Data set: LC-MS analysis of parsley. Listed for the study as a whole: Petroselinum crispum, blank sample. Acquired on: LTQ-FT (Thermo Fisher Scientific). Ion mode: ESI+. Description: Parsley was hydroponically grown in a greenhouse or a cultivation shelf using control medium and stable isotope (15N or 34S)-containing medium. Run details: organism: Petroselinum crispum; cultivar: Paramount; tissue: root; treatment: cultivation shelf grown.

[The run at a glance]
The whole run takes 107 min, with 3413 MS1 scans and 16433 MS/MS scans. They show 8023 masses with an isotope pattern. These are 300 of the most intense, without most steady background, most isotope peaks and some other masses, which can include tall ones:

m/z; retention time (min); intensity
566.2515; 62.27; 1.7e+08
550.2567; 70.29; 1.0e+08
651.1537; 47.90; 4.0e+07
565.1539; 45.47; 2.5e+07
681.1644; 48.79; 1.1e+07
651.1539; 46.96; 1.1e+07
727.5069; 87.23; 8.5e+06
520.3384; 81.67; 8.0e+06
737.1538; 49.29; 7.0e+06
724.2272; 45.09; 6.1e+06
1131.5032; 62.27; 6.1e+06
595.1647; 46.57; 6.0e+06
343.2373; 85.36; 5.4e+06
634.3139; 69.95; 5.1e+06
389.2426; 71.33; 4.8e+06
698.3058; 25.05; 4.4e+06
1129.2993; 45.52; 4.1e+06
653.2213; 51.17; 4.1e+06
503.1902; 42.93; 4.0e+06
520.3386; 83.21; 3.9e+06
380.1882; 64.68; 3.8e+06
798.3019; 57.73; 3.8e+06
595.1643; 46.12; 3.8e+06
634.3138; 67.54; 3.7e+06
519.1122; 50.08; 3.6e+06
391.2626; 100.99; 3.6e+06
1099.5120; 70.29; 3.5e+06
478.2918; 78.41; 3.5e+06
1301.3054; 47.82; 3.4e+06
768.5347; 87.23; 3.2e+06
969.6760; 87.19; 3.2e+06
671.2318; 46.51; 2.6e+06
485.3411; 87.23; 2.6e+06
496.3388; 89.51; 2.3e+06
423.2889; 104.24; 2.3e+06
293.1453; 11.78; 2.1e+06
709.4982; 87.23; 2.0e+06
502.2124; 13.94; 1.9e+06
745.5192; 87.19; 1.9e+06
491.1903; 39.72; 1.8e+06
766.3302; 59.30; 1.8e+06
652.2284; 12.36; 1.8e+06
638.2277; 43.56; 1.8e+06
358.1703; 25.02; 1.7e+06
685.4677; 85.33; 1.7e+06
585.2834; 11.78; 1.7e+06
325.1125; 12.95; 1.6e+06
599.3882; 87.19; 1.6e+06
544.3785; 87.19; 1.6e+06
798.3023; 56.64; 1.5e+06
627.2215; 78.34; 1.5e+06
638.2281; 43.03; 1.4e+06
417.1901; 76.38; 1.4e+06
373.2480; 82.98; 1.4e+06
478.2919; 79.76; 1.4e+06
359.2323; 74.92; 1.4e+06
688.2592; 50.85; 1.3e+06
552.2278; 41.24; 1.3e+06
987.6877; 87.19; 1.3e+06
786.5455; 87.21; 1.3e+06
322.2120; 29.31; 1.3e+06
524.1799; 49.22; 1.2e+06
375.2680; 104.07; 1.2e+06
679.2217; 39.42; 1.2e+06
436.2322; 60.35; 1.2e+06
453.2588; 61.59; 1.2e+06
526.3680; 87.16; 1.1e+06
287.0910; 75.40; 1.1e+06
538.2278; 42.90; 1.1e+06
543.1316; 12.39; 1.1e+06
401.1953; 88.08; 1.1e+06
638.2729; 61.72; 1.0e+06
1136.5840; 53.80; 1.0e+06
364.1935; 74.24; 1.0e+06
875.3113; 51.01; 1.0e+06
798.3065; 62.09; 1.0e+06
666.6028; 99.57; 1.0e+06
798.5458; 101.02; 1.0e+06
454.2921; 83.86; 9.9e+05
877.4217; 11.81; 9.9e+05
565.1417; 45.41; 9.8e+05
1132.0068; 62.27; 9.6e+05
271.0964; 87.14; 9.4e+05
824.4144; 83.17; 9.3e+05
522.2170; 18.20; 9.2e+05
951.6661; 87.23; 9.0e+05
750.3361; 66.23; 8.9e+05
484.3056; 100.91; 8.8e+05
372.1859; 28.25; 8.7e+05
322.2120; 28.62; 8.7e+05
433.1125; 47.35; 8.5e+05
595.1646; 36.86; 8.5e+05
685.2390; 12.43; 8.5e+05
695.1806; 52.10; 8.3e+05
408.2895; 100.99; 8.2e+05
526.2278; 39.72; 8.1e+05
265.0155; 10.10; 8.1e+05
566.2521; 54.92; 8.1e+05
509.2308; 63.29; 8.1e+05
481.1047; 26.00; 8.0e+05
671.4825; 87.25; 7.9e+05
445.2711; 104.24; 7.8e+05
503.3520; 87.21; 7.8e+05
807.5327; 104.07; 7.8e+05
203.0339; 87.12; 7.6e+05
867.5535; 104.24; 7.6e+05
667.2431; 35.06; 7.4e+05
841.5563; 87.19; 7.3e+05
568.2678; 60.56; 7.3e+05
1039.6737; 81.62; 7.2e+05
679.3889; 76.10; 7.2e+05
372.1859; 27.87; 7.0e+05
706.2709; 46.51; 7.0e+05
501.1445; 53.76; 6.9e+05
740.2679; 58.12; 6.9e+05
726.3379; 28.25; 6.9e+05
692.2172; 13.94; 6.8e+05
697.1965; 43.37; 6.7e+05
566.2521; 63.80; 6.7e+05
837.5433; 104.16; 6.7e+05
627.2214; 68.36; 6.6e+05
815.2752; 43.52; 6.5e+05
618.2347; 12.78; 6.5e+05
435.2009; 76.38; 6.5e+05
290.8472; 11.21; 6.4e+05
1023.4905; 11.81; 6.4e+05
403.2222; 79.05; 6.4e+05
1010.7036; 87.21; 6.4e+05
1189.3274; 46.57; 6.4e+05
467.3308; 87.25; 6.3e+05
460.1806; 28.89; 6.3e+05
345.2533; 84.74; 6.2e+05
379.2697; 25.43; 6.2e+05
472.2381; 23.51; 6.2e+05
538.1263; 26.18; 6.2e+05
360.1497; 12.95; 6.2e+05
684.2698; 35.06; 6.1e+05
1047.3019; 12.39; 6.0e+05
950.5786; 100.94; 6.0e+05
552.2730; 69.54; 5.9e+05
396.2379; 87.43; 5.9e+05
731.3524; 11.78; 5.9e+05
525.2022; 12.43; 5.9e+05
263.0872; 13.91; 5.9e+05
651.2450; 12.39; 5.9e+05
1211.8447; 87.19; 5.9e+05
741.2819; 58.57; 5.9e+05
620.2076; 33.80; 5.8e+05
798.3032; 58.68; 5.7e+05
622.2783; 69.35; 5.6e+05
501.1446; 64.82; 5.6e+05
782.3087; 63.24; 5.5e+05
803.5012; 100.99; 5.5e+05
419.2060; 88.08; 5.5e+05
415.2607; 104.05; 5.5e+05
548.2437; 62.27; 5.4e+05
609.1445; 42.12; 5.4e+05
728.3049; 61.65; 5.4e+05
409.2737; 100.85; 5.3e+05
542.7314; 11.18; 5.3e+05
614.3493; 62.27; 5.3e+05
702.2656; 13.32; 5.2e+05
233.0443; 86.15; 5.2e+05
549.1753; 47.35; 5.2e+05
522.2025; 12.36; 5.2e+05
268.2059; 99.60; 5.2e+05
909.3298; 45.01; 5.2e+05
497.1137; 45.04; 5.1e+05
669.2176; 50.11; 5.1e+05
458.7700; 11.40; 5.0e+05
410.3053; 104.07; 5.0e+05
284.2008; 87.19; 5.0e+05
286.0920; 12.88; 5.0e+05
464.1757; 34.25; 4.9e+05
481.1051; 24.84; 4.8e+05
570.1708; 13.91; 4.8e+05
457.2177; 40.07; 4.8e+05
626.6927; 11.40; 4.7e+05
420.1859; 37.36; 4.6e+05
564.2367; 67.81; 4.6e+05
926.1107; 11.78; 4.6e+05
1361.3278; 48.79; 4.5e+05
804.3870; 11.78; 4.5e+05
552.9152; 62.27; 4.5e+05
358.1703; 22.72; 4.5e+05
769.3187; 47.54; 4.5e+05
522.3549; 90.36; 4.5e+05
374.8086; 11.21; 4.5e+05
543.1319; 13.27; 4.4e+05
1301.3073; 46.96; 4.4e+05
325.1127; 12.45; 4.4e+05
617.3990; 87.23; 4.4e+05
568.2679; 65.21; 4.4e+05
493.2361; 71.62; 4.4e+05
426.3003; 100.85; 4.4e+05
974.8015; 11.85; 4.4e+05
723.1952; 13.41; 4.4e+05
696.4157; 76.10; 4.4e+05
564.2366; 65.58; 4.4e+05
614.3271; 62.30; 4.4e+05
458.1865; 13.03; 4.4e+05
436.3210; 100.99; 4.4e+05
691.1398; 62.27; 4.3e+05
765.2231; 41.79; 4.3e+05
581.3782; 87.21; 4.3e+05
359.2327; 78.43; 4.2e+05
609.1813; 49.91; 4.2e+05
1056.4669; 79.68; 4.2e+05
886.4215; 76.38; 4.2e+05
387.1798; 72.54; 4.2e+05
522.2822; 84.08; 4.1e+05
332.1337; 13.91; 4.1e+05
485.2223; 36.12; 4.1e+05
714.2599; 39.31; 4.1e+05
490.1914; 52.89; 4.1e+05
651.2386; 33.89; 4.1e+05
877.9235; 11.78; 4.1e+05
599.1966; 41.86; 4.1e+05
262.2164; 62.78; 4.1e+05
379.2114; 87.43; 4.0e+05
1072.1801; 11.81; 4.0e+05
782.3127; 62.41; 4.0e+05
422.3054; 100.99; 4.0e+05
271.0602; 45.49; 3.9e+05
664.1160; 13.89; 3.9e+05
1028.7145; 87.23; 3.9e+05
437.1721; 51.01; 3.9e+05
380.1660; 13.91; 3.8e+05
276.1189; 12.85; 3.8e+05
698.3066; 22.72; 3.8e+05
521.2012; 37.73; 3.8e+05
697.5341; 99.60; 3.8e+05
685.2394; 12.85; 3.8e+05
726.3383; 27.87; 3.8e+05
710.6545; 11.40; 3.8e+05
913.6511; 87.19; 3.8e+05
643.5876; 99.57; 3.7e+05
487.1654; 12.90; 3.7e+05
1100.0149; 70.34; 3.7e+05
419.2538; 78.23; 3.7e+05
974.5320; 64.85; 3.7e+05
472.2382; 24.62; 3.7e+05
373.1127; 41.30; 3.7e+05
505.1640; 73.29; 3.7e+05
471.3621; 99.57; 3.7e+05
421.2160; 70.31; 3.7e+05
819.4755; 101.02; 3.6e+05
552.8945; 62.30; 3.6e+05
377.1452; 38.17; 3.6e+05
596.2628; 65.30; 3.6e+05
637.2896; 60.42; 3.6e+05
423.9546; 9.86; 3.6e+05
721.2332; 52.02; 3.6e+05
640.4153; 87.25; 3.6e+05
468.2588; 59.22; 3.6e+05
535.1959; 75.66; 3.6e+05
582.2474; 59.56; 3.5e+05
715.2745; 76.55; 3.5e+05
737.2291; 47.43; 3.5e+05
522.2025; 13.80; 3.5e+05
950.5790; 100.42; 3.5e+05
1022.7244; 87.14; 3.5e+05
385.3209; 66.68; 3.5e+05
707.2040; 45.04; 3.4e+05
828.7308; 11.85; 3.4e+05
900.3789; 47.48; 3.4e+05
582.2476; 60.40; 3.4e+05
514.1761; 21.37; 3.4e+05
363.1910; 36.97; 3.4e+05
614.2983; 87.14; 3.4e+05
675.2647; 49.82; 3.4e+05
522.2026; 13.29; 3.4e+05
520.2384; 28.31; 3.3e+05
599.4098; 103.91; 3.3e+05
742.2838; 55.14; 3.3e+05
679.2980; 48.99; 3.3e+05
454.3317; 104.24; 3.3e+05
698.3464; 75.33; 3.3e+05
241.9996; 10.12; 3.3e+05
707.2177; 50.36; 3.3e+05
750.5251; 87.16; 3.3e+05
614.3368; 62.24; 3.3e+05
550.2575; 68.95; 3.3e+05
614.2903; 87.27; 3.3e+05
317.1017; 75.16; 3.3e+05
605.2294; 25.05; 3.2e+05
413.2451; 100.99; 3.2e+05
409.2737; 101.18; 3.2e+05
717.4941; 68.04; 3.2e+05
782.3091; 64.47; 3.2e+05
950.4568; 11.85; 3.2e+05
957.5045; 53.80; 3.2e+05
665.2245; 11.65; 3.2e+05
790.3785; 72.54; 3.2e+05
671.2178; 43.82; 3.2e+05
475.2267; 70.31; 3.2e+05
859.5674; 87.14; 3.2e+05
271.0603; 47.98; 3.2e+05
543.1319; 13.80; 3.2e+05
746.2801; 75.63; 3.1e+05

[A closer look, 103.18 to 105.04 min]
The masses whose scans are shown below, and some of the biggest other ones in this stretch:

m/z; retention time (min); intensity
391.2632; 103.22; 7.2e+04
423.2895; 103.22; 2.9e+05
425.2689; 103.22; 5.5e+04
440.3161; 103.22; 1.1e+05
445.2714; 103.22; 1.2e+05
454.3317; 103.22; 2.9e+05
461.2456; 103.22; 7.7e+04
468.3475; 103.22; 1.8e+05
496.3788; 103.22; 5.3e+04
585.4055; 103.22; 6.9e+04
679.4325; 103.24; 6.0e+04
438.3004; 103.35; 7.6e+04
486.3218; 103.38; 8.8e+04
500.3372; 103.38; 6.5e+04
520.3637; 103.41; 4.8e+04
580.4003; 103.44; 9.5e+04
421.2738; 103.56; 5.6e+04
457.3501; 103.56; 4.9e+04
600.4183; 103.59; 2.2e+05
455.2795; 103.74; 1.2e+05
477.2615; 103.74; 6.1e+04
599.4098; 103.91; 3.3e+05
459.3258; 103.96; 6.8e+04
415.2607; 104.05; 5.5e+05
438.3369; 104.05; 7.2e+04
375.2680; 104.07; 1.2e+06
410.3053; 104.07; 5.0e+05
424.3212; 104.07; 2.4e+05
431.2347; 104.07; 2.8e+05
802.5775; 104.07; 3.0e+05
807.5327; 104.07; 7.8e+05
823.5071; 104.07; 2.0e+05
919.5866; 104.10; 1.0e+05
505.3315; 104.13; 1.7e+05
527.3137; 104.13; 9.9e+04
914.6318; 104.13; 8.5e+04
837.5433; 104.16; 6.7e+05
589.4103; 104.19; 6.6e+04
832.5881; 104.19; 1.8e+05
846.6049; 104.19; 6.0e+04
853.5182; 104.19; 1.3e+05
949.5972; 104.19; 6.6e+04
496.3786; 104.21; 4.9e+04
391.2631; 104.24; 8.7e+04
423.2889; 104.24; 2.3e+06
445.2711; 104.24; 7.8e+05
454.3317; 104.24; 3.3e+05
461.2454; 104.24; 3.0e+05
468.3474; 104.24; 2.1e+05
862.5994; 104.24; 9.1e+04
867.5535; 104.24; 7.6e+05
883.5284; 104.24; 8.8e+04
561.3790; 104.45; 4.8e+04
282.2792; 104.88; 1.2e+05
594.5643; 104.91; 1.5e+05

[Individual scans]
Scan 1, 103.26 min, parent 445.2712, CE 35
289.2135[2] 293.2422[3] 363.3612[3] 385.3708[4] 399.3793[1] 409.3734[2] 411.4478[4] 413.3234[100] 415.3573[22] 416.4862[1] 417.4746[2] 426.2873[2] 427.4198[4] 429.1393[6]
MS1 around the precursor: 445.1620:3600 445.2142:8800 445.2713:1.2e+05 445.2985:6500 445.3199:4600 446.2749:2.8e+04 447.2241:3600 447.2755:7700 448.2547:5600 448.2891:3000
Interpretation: Tentative composition C28H38NaO3+. This ion alone may not settle the call. Much of the strong signal is not assigned to this ion.

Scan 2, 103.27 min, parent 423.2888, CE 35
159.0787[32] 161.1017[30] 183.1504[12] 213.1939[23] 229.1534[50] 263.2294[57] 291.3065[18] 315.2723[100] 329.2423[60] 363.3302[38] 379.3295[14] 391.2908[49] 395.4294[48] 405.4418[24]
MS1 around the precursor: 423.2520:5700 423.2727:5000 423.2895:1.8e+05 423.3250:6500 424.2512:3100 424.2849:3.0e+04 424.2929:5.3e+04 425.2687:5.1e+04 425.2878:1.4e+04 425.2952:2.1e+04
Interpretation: Appears at about the same time as scan 1, and together they fit one molecule, C28H38O3, as [M+Na]+ there and [M+H]+ here. That would make the ion C28H39O3+.

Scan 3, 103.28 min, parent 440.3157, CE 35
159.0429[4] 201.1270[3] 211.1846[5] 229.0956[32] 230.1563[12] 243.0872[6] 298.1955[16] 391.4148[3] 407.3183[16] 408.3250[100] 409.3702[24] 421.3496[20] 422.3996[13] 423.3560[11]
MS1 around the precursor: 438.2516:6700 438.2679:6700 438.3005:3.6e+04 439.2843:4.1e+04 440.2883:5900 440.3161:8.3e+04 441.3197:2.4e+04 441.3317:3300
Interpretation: Appears at about the same time as scan 1, and the two masses fit one molecule, C28H38O3, as [M+Na]+ there and [M+NH4]+ here. So this ion is probably C28H42NO3+.

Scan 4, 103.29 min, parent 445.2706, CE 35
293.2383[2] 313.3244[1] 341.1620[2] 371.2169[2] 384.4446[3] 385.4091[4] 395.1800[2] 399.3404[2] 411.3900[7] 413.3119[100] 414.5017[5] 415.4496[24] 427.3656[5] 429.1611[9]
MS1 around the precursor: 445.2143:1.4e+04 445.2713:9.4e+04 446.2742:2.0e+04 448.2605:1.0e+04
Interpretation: Tentative composition C28H38NaO3+. This ion alone may not settle the call. Much of the strong signal is not assigned to this ion.

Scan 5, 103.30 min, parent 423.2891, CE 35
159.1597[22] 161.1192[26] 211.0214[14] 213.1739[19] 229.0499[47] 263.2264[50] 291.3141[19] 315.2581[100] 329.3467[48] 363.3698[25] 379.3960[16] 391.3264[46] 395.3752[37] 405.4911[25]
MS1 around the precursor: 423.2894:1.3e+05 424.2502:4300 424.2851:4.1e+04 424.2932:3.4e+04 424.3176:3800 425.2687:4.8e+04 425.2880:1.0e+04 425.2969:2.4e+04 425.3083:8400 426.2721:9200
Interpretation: Elutes with scan 1, and together they fit one molecule, C28H38O3, as [M+Na]+ there and [M+H]+ here. The ion is then C28H39O3+.

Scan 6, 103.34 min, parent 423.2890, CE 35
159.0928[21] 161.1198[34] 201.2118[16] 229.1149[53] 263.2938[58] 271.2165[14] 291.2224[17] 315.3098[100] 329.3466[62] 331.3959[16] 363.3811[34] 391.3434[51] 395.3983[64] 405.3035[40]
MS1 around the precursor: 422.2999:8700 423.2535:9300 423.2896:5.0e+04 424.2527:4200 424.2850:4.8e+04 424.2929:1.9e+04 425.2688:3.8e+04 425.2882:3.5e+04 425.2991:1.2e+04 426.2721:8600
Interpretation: Elutes with scan 1, and the two masses fit one molecule, C28H38O3, as [M+Na]+ there and [M+H]+ here. So this ion is probably C28H39O3+.

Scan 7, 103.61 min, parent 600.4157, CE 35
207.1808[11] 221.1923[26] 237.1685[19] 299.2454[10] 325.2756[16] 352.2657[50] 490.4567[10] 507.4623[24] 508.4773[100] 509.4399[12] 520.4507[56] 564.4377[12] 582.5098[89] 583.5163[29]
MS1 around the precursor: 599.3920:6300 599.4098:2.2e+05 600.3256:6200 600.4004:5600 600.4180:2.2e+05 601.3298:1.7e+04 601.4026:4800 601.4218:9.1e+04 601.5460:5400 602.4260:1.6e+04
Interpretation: Mass differences fit HCl to 564.4377, HPO3 to 520.4507.

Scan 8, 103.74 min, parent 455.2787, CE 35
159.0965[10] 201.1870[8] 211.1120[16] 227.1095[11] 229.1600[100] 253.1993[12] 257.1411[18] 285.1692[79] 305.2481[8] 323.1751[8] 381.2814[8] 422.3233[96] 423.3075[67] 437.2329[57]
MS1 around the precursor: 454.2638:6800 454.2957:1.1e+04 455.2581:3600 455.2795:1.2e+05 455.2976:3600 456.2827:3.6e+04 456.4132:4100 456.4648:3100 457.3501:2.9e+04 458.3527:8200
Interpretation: Tentative composition C28H39O5+. Much of the strong signal is not assigned to this ion.

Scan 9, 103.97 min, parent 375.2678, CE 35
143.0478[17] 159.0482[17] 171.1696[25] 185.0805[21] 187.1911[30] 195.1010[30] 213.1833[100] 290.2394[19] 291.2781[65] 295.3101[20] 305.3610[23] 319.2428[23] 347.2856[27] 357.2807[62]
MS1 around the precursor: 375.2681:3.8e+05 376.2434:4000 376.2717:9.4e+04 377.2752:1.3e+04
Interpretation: Mass differences fit SO3 to 295.3101.

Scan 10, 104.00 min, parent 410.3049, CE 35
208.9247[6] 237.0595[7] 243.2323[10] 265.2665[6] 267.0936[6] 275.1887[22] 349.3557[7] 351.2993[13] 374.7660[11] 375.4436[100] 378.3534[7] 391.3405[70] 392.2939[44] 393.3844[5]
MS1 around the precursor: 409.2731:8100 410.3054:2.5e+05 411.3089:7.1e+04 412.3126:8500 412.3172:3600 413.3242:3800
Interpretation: Tentative composition C27H40NO2+. Much of the strong signal is not assigned to this ion.

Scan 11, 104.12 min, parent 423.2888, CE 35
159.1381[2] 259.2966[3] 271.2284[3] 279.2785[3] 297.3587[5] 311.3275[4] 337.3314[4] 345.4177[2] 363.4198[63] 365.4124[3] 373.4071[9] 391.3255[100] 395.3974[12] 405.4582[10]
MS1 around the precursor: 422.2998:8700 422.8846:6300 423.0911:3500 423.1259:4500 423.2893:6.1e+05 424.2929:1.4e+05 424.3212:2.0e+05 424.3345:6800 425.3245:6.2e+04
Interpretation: Tentative composition C28H39O3+. A better scan would help confirm this. Much of the strong signal is not assigned to this ion.

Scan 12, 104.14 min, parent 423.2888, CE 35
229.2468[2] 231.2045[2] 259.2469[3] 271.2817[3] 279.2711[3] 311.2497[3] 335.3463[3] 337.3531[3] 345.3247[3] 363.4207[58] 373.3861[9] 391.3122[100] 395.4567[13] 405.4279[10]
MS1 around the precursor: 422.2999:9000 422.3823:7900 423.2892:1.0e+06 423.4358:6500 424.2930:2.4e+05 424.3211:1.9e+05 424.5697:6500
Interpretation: Tentative composition C28H39O3+. A better scan would help confirm this. Much of the strong signal is not assigned to this ion.

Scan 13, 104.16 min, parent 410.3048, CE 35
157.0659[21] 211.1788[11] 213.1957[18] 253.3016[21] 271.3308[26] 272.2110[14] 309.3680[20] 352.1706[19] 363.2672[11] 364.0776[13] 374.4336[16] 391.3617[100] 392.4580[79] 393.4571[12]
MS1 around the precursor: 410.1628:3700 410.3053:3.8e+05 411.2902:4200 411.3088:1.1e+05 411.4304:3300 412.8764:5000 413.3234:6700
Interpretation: Tentative composition C27H40NO2+. Much of the strong signal is not assigned to this ion.

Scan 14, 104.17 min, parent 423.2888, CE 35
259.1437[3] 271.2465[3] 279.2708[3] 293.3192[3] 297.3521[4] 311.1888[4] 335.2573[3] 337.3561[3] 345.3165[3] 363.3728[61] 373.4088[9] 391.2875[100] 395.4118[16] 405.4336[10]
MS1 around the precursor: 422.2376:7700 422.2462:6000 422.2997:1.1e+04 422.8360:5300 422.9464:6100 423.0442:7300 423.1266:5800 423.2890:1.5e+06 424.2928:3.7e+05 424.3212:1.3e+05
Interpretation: Tentative composition C28H39O3+. A better scan would help confirm this. Much of the strong signal is not assigned to this ion.

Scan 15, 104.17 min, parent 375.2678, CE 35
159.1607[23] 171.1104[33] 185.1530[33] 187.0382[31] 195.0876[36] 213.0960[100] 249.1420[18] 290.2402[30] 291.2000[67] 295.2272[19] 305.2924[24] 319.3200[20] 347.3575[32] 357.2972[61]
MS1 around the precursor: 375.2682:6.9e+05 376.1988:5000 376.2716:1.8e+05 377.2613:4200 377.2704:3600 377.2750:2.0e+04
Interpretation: Small ions: 159.1607 C7H19N4+.

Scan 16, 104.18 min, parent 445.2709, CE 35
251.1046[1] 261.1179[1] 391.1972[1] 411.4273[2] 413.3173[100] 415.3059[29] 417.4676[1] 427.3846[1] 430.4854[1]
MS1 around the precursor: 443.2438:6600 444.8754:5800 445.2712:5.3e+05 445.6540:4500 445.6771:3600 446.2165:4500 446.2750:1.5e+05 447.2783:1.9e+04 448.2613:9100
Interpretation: Comes out with scan 11, and together they fit one molecule, C28H38O3, as [M+H]+ there and [M+Na]+ here. That would make the ion C28H38NaO3+.

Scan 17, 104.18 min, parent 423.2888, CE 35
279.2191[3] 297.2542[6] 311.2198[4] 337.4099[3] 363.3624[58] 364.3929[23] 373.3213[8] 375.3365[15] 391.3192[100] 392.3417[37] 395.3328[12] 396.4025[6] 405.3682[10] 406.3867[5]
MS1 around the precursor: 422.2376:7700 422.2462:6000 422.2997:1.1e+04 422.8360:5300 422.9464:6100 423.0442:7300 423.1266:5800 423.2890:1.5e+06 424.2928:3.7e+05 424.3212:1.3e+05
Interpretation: Tentative composition C28H39O3+. A better scan would help confirm this. Much of the strong signal is not assigned to this ion.

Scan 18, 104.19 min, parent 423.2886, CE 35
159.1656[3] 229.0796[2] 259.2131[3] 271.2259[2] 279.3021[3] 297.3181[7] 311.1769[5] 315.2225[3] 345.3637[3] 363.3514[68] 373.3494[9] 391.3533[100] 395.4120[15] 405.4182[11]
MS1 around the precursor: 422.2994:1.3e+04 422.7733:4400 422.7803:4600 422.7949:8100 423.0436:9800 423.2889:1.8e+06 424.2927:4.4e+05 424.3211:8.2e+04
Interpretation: Tentative composition C28H39O3+. A better scan would help confirm this. Much of the strong signal is not assigned to this ion.

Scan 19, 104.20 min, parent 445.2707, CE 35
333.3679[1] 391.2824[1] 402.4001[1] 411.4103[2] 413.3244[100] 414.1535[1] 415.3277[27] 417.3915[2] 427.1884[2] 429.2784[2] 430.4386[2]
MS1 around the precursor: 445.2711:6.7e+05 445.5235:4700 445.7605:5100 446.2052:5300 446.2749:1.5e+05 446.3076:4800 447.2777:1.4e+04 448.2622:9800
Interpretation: Elutes with scan 11, and the two masses fit one molecule, C28H38O3, as [M+H]+ there and [M+Na]+ here. That would make the ion C28H38NaO3+.

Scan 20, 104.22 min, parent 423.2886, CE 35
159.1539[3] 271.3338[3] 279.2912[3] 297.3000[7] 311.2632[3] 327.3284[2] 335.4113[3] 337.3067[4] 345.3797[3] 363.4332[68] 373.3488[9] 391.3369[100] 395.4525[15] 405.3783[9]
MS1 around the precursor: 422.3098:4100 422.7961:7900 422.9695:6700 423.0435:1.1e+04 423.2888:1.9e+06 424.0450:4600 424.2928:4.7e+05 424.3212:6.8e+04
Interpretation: Tentative composition C28H39O3+. A better scan would help confirm this. Much of the strong signal is not assigned to this ion.

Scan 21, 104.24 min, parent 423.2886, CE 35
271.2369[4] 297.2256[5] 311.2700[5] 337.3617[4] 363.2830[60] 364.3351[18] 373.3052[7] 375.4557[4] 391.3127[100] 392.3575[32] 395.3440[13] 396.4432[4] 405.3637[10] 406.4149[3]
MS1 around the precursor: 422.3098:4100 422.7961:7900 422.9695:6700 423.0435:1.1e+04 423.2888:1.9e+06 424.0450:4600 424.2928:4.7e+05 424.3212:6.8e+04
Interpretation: Tentative composition C28H39O3+. A better scan would help confirm this. Much of the strong signal is not assigned to this ion.

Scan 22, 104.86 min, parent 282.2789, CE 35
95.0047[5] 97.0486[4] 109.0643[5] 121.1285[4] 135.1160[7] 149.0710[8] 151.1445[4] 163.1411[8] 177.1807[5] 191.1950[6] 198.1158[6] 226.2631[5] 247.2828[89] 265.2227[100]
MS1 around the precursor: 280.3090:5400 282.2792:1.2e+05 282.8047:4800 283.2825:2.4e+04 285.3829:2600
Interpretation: Tentative composition C18H36NO+. Much of the strong signal is not assigned to this ion.

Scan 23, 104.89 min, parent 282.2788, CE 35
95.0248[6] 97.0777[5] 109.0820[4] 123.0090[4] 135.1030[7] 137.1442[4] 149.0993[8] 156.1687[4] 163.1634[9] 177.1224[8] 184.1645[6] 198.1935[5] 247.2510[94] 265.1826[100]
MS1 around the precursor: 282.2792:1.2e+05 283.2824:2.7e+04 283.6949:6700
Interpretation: Tentative composition C18H36NO+. Much of the strong signal is not assigned to this ion.

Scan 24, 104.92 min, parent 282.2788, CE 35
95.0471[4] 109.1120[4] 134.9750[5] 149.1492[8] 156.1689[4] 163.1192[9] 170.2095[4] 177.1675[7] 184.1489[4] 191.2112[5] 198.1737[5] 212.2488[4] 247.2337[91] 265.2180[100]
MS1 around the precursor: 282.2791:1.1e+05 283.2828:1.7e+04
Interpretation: Tentative composition C18H36NO+. Much of the strong signal is not assigned to this ion.

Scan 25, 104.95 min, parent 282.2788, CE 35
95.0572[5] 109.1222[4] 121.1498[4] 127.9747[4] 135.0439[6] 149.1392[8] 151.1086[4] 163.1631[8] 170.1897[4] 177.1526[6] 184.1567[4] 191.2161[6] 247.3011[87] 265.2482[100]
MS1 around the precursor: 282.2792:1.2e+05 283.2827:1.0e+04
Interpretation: Tentative composition C18H36NO+.

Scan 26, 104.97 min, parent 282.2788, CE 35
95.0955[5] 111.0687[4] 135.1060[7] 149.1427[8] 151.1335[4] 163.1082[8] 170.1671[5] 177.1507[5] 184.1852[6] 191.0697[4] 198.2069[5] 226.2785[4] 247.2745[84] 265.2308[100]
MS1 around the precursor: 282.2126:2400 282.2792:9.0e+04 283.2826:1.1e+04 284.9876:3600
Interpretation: Tentative composition C18H36NO+. A better scan would help confirm this. Much of the strong signal is not assigned to this ion.

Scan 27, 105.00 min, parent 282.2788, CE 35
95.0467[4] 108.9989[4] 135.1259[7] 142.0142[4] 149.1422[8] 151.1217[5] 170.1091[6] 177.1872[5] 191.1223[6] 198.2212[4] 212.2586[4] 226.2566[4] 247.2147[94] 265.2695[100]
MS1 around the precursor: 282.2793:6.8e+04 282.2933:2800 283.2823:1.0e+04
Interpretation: Tentative composition C18H36NO+. Much of the strong signal is not assigned to this ion.

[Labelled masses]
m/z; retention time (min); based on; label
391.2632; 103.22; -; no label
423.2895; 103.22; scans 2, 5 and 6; tentatively C28H39O3+ (the spectrum may be mixed), which with 445.2714 and 461.2456 fits [M+H]+ of C28H38O3
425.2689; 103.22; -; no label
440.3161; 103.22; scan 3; tentatively C28H42NO3+
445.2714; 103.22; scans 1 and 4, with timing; probably [M+Na]+ of the molecule that gives 423.2895 (tentatively C28H38O3)
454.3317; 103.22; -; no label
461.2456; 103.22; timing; probably [M+K]+ of the molecule that gives 423.2895 (tentatively C28H38O3)
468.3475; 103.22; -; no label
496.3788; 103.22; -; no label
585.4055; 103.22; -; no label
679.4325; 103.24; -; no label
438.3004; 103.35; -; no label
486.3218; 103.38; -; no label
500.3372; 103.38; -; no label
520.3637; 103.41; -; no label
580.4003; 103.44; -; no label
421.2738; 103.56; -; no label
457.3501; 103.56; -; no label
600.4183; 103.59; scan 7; no label
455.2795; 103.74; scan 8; tentatively C28H39O5+ (the spectrum may be mixed)
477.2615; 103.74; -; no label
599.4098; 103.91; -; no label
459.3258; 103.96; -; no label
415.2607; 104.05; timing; probably [M+Na]+ of the molecule that gives 410.3053 (tentatively C27H36O2)
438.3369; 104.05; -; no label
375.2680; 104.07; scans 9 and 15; no label
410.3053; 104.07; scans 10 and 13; tentatively C27H40NO2+ (the spectrum may be mixed), which with 415.2607, 431.2347, 802.5775 and 823.5071 fits [M+NH4]+ of C27H36O2
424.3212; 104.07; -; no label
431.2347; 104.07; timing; probably [M+K]+ of the molecule that gives 410.3053 (tentatively C27H36O2)
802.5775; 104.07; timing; probably [2M+NH4]+ of the molecule that gives 410.3053 (tentatively C27H36O2)
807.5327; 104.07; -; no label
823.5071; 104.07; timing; probably [2M+K]+ of the molecule that gives 410.3053 (tentatively C27H36O2)
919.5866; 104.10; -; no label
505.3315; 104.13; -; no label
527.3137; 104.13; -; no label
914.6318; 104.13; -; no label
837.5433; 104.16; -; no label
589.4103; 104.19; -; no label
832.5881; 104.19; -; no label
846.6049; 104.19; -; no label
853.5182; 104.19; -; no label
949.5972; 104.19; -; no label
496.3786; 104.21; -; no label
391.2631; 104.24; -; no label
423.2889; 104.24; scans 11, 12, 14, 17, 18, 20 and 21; tentatively C28H39O3+ (the spectrum may be mixed), which with 445.2711, 461.2454, 867.5535, 862.5994 and 883.5284 fits [M+H]+ of C28H38O3
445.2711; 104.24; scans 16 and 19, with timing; probably [M+Na]+ of the molecule that gives 423.2889 (tentatively C28H38O3)
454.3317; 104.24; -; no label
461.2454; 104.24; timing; probably [M+K]+ of the molecule that gives 423.2889 (tentatively C28H38O3)
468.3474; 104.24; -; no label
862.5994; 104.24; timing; probably [2M+NH4]+ of the molecule that gives 423.2889 (tentatively C28H38O3)
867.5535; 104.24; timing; probably [2M+Na]+ of the molecule that gives 423.2889 (tentatively C28H38O3)
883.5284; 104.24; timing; probably [2M+K]+ of the molecule that gives 423.2889 (tentatively C28H38O3)
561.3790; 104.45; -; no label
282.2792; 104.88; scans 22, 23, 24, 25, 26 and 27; tentatively C18H36NO+ (the spectrum may be mixed)
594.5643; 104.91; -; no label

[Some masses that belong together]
- At 103.22 min, 3 masses probably come from one molecule, C28H38O3: 423.2895 [M+H]+, 445.2714 [M+Na]+ and 461.2456 [M+K]+.
- At 104.07 min, 5 masses probably come from one molecule, C27H36O2: 410.3053 [M+NH4]+, 415.2607 [M+Na]+, 431.2347 [M+K]+, 802.5775 [2M+NH4]+ and 823.5071 [2M+K]+.
- At 104.24 min, 6 masses probably come from one molecule, C28H38O3: 423.2889 [M+H]+, 445.2711 [M+Na]+, 461.2454 [M+K]+, 867.5535 [2M+Na]+, 862.5994 [2M+NH4]+ and 883.5284 [2M+K]+.